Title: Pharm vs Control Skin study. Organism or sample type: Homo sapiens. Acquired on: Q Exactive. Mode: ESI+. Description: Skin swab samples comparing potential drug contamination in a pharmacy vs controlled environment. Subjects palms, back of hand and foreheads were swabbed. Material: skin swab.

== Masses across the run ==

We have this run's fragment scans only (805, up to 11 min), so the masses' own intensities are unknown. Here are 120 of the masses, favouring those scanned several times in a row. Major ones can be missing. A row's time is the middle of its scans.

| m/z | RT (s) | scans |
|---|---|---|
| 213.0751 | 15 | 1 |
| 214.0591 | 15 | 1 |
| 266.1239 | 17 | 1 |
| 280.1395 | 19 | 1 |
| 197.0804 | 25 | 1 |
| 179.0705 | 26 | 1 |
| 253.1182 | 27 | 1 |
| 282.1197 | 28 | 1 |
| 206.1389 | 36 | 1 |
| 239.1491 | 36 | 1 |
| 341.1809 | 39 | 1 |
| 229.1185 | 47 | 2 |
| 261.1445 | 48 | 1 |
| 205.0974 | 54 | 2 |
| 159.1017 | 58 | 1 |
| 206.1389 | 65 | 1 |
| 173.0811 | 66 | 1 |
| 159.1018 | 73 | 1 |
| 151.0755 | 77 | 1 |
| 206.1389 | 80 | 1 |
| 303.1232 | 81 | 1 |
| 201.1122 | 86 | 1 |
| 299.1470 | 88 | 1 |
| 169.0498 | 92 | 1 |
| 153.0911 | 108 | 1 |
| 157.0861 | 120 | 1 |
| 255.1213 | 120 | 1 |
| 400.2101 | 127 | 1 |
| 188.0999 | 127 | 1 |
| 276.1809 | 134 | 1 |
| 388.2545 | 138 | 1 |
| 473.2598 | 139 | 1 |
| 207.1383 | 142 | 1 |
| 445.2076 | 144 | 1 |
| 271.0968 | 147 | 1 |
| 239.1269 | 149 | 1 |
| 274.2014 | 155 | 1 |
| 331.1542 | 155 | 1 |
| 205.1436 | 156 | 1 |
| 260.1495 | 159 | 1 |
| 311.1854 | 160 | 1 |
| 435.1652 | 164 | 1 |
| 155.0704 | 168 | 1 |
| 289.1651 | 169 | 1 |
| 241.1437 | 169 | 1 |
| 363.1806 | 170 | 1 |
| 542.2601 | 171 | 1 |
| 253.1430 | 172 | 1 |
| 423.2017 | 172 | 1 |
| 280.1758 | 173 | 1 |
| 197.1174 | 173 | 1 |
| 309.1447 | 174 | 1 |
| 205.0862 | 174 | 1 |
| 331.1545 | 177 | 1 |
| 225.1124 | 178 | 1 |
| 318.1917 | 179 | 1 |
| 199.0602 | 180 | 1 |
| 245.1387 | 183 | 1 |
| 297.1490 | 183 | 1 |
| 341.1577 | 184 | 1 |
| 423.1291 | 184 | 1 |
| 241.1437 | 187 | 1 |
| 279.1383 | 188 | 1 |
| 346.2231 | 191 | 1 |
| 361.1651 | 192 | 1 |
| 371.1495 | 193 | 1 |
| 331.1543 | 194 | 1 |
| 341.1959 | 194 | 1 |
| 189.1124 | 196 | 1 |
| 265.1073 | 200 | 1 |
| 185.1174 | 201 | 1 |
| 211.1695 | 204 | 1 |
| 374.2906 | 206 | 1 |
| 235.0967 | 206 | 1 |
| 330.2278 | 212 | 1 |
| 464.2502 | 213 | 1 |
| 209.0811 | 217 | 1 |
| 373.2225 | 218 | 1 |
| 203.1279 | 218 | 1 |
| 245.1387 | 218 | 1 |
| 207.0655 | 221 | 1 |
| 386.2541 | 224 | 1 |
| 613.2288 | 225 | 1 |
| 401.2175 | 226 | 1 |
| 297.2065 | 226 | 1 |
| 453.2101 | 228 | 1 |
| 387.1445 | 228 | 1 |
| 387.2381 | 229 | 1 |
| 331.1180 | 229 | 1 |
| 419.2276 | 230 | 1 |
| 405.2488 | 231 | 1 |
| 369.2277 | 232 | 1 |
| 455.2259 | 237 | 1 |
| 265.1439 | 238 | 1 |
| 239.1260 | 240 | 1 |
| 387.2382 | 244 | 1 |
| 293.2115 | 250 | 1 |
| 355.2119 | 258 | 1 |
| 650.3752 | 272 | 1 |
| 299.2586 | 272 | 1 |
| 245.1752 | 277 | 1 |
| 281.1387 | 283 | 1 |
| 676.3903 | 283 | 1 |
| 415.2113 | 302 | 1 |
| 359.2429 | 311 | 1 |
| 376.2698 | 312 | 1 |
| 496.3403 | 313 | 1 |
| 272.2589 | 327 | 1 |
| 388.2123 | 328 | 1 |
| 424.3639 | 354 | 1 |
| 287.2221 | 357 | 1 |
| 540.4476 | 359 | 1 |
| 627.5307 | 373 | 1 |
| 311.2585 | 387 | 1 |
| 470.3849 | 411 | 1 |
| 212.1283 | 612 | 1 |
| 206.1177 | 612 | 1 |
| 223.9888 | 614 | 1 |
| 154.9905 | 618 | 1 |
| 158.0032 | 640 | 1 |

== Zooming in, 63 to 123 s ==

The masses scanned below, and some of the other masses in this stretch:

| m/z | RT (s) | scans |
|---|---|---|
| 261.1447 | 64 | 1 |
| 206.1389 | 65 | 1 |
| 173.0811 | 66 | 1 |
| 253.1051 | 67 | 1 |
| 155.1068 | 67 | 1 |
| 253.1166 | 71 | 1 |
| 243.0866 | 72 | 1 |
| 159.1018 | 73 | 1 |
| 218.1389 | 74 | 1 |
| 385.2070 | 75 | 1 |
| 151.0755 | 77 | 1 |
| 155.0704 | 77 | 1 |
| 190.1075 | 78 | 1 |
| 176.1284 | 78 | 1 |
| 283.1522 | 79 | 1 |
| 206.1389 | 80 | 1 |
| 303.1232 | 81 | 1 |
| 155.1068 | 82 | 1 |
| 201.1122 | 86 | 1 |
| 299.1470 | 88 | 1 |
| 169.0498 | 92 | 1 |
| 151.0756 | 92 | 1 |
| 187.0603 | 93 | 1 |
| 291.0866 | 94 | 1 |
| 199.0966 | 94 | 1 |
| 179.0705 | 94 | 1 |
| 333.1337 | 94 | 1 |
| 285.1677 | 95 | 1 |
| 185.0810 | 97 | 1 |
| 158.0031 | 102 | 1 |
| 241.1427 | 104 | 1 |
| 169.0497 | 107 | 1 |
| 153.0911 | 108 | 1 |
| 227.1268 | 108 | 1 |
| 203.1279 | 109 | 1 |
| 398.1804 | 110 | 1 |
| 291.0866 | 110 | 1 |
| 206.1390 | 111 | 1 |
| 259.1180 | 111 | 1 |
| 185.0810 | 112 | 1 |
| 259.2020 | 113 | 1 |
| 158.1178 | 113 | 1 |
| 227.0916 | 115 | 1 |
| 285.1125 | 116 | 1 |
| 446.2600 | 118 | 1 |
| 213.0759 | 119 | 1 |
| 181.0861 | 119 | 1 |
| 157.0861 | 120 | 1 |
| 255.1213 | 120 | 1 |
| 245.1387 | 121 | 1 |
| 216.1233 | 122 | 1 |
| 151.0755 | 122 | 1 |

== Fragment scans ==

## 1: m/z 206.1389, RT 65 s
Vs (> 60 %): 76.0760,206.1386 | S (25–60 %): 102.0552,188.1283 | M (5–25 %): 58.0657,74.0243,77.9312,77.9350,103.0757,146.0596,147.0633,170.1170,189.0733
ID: Neutral losses: H2O to 188.1283, 2 H2O to 170.1170. [M+H]+ of C9H19NO4, probably Dexpanthenol, CC(C)(CO)C(O)C(=O)NCCCO. Likely class: Fatty Acyls.
Possible structures for C9H19NO4 [M+H]+ (probability):
- Dexpanthenol, CC(C)(CO)C(O)C(=O)NCCCO, p=0.74
- other, p=0.26

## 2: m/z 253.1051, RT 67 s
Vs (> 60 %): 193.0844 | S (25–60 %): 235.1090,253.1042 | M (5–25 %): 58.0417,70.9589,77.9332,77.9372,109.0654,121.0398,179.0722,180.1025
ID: Neutral losses: C2H4O2 to 193.0844. Tentative composition C11H18NaO5+.

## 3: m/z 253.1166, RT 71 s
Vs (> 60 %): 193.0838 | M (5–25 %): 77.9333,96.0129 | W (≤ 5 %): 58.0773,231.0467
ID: Tentative composition C10H18N2NaO4+. This scan alone may not settle the call.

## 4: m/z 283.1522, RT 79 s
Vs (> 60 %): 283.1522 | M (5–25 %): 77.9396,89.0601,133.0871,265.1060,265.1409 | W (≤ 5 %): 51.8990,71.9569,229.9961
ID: Neutral losses: H2O to 265.1409. Tentative composition C13H24NaO5+. This spectrum alone may not be enough to confirm it.

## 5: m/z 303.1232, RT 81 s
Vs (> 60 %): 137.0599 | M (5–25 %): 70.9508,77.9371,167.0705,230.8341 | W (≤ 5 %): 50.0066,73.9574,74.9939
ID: Ion C17H19O5+, likely [M+H]+ of C17H18O5; structure open.

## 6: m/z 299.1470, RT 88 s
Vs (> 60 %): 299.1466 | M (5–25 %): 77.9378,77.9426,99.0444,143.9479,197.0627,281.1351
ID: The ion is C13H24NaO6+. This scan alone may not settle the call.

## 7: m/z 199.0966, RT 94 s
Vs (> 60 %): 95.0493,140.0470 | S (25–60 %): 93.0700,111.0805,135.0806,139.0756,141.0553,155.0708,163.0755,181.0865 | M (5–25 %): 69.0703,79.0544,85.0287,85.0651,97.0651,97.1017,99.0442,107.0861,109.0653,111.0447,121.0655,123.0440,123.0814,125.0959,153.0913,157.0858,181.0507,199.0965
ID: Neutral losses: H2O to 181.0865, 2 H2O to 163.0755, C2H4O2 to 139.0756, CH2O2 + H2O to 135.0806. Ion C10H15O4+, likely [M+H]+ of C10H14O4; structure open. This scan alone may not settle the call.

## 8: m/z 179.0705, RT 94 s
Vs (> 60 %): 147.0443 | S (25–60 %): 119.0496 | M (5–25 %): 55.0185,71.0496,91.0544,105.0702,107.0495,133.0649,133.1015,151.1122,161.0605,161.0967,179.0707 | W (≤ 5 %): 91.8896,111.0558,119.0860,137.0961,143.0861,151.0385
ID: Neutral losses: CH4O to 147.0443, C2H4O2 to 119.0496, C2H2O3 to 105.0702. Tentatively Methyl 4-hydroxycinnamate, COC(=O)C=Cc1ccc(O)cc1 or a related isomer (C10H10O3, [M+H]+).
Possible structures for C10H10O3 [M+H]+ (probability):
- Methyl 4-hydroxycinnamate, COC(=O)C=Cc1ccc(O)cc1, p=0.38
- Coniferyl aldehyde, COc1cc(C=CC=O)ccc1O, p=0.07
- other, p=0.55

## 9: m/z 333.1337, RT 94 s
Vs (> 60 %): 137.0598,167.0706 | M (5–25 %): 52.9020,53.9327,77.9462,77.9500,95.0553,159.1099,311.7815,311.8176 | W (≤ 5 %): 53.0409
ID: Tentative composition C18H21O6+.

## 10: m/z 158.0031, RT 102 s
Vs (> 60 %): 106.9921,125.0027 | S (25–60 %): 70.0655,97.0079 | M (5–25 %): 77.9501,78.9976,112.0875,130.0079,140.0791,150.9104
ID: Unassigned.

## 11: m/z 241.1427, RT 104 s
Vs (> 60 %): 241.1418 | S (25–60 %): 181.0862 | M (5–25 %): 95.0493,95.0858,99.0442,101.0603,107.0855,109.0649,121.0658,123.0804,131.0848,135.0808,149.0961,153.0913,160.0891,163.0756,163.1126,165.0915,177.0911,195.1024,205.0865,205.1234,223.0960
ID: Neutral losses: C6H10O4 to 95.0858. Small ions: 135.0808 C9H11O+, 123.0804 C8H11O+, 99.0442 C5H7O2+, 95.0858 C7H11+, 95.0493 C6H7O+.

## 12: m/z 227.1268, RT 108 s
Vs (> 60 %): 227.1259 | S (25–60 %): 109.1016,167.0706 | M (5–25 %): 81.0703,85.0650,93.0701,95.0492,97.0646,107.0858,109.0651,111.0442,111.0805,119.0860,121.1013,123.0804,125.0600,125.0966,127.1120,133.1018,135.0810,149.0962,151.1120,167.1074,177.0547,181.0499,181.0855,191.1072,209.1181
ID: Neutral losses: C2H6O to 181.0855. Small ions: 167.0706 C9H11O3+, 127.1120 C8H15O+, 125.0600 C7H9O2+, 123.0804 C8H11O+, 109.1016 C8H13+.

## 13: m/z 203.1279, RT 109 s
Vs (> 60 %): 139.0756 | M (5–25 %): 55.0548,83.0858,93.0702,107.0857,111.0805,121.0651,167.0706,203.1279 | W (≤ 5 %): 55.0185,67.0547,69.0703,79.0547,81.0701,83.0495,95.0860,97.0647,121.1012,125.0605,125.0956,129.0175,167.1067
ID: Tentatively Sebacic acid, O=C(O)CCCCCCCCC(=O)O or a related isomer (C10H18O4, [M+H]+).
Possible structures for C10H18O4 [M+H]+ (probability):
- Sebacic acid, O=C(O)CCCCCCCCC(=O)O, p=0.44
- other, p=0.56

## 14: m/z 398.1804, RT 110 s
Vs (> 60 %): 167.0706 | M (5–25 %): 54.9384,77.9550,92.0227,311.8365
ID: Tentative composition C19H28NO8+. This scan alone may not settle the call.

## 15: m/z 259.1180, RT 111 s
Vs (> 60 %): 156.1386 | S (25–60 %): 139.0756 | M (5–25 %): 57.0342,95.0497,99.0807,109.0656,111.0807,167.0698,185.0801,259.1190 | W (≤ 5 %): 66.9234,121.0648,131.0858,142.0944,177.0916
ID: Tentative composition C12H19O6+. Another ion of the same compound would help confirm this. Much of the strong signal is not assigned to this ion.

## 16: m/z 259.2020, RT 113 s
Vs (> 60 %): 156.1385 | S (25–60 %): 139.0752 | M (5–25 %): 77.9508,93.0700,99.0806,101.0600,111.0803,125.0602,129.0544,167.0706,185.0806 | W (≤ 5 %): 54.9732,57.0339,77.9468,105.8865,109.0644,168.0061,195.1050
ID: [M+H]+ of C13H26N2O3; best candidate, uncertain: 2-[3-(hexanoylamino)propyl-dimethylazaniumyl]acetate, CCCCCC(=O)NCCC[N+](C)(C)CC(=O)[O-].
Possible structures for C13H26N2O3 [M+H]+ (probability):
- 2-[3-(hexanoylamino)propyl-dimethylazaniumyl]acetate, CCCCCC(=O)NCCC[N+](C)(C)CC(=O)[O-], p=0.54
- other, p=0.46

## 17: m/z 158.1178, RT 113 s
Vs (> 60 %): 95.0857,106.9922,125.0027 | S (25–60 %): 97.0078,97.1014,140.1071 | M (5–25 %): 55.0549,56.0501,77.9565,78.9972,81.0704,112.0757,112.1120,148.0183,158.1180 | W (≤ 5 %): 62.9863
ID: Neutral losses: H2O to 140.1071, CH2O2 to 112.1120. The ion is C8H16NO2+. Much of the strong signal is not assigned to this ion.

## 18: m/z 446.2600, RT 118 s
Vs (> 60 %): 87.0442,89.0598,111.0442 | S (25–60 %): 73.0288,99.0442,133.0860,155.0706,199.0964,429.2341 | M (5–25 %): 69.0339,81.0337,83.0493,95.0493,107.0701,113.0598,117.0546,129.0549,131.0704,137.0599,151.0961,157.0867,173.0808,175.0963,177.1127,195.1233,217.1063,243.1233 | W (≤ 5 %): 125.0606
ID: Neutral losses: NH3 to 429.2341. Tentative composition C18H40NO11+. Another ion of the same compound would help confirm this.

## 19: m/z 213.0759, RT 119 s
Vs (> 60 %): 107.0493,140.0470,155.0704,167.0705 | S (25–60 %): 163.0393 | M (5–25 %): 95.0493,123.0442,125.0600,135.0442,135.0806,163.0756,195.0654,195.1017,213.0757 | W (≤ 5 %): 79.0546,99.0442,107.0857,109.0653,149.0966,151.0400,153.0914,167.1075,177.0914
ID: Neutral losses: CH2O2 to 167.0705. [M+H]+ of C10H12O5; best candidate, uncertain: Danielone, COc1cc(C(=O)CO)cc(OC)c1O.
Possible structures for C10H12O5 [M+H]+ (probability):
- Danielone, COc1cc(C(=O)CO)cc(OC)c1O, p=0.67
- other, p=0.33

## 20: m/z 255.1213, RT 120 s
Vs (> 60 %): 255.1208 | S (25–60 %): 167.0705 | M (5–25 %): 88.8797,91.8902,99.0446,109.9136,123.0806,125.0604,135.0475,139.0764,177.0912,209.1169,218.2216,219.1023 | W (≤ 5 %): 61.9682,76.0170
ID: Neutral losses: CH2O2 to 209.1169. Small ions: 167.0705 C9H11O3+, 123.0806 C8H11O+, 99.0446 C5H7O2+.

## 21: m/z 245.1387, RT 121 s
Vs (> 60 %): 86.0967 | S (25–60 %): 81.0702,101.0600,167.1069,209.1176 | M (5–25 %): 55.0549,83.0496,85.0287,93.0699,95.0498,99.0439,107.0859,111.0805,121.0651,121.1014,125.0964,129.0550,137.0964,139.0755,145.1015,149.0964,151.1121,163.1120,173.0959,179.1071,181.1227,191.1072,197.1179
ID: Neutral losses: 2 H2O to 209.1176, 3 H2O to 191.1072, CH2O2 + H2O to 181.1227. Small ions: 167.1069 C10H15O2+, 139.0755 C8H11O2+, 101.0600 C5H9O2+, 86.0967 C5H12N+, 81.0702 C6H9+.

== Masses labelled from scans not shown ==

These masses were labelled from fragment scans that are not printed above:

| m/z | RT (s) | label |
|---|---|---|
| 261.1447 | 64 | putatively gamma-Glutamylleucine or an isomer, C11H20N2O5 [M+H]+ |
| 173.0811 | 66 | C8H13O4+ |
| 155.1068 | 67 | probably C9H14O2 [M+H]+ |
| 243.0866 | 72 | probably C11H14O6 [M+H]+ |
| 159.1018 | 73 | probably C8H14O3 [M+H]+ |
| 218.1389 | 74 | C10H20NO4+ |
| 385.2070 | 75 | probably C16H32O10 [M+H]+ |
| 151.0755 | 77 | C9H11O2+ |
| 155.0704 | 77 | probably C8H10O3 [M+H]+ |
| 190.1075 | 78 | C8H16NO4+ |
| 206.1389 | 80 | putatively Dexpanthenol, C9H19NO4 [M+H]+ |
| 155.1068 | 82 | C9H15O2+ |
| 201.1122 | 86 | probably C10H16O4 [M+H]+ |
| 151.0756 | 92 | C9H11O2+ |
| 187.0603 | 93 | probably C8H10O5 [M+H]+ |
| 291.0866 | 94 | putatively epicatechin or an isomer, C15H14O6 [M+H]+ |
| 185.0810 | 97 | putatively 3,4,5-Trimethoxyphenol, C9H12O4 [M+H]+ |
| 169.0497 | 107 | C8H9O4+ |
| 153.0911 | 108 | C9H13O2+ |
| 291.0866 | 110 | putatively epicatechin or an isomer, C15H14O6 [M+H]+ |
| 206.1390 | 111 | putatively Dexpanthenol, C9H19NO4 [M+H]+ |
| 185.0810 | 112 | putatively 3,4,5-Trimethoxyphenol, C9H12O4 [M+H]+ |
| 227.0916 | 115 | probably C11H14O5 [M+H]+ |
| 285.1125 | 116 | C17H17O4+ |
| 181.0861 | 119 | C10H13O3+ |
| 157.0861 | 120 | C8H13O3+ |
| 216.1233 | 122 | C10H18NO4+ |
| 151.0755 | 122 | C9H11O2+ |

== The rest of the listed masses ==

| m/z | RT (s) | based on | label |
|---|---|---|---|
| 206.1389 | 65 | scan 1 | likely Dexpanthenol, C9H19NO4 [M+H]+ |
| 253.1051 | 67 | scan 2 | tentatively C11H18NaO5+ |
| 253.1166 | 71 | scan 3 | tentatively C10H18N2NaO4+ |
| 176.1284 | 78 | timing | probably [M+NH4]+ of the molecule that gives 159.1018 (C8H14O3) |
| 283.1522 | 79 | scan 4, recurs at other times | tentatively C13H24NaO5+ (perhaps background, or a peak's tail) |
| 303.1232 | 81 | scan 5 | probably C17H18O5 [M+H]+ |
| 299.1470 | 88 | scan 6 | probably C13H24NaO6+ |
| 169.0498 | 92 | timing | probably [M+H-H2O]+ of the molecule that gives 187.0603 (C8H10O5) |
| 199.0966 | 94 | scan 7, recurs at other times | probably C10H14O4 [M+H]+ (perhaps background, or a peak's tail) |
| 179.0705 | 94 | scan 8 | tentatively Methyl 4-hydroxycinnamate or an isomer, C10H10O3 [M+H]+ |
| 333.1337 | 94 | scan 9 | tentatively C18H21O6+ |
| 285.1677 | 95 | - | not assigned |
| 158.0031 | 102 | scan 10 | not assigned |
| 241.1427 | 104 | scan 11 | not assigned |
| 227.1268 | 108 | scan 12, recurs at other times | not assigned (perhaps background, or a peak's tail) |
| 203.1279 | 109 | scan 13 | tentatively Sebacic acid or an isomer, C10H18O4 [M+H]+ |
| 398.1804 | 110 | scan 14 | tentatively C19H28NO8+ |
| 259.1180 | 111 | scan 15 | tentatively C12H19O6+ (the spectrum may be mixed) |
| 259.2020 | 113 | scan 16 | tentatively 2-[3-(hexanoylamino)propyl-dimethylazaniumyl]acetate, C13H26N2O3 [M+H]+ |
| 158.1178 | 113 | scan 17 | probably C8H16NO2+ (the spectrum may be mixed) |
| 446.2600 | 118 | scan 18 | tentatively C18H40NO11+ |
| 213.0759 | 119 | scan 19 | tentatively Danielone, C10H12O5 [M+H]+ |
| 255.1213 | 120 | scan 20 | not assigned |
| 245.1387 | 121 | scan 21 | not assigned |

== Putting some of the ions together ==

- At 73 s, 2 masses probably come from one molecule, C8H14O3: 159.1018 [M+H]+ and 176.1284 [M+NH4]+.
- At 93 s, 2 masses probably come from one molecule, C8H10O5: 187.0603 [M+H]+ and 169.0498 [M+H-H2O]+.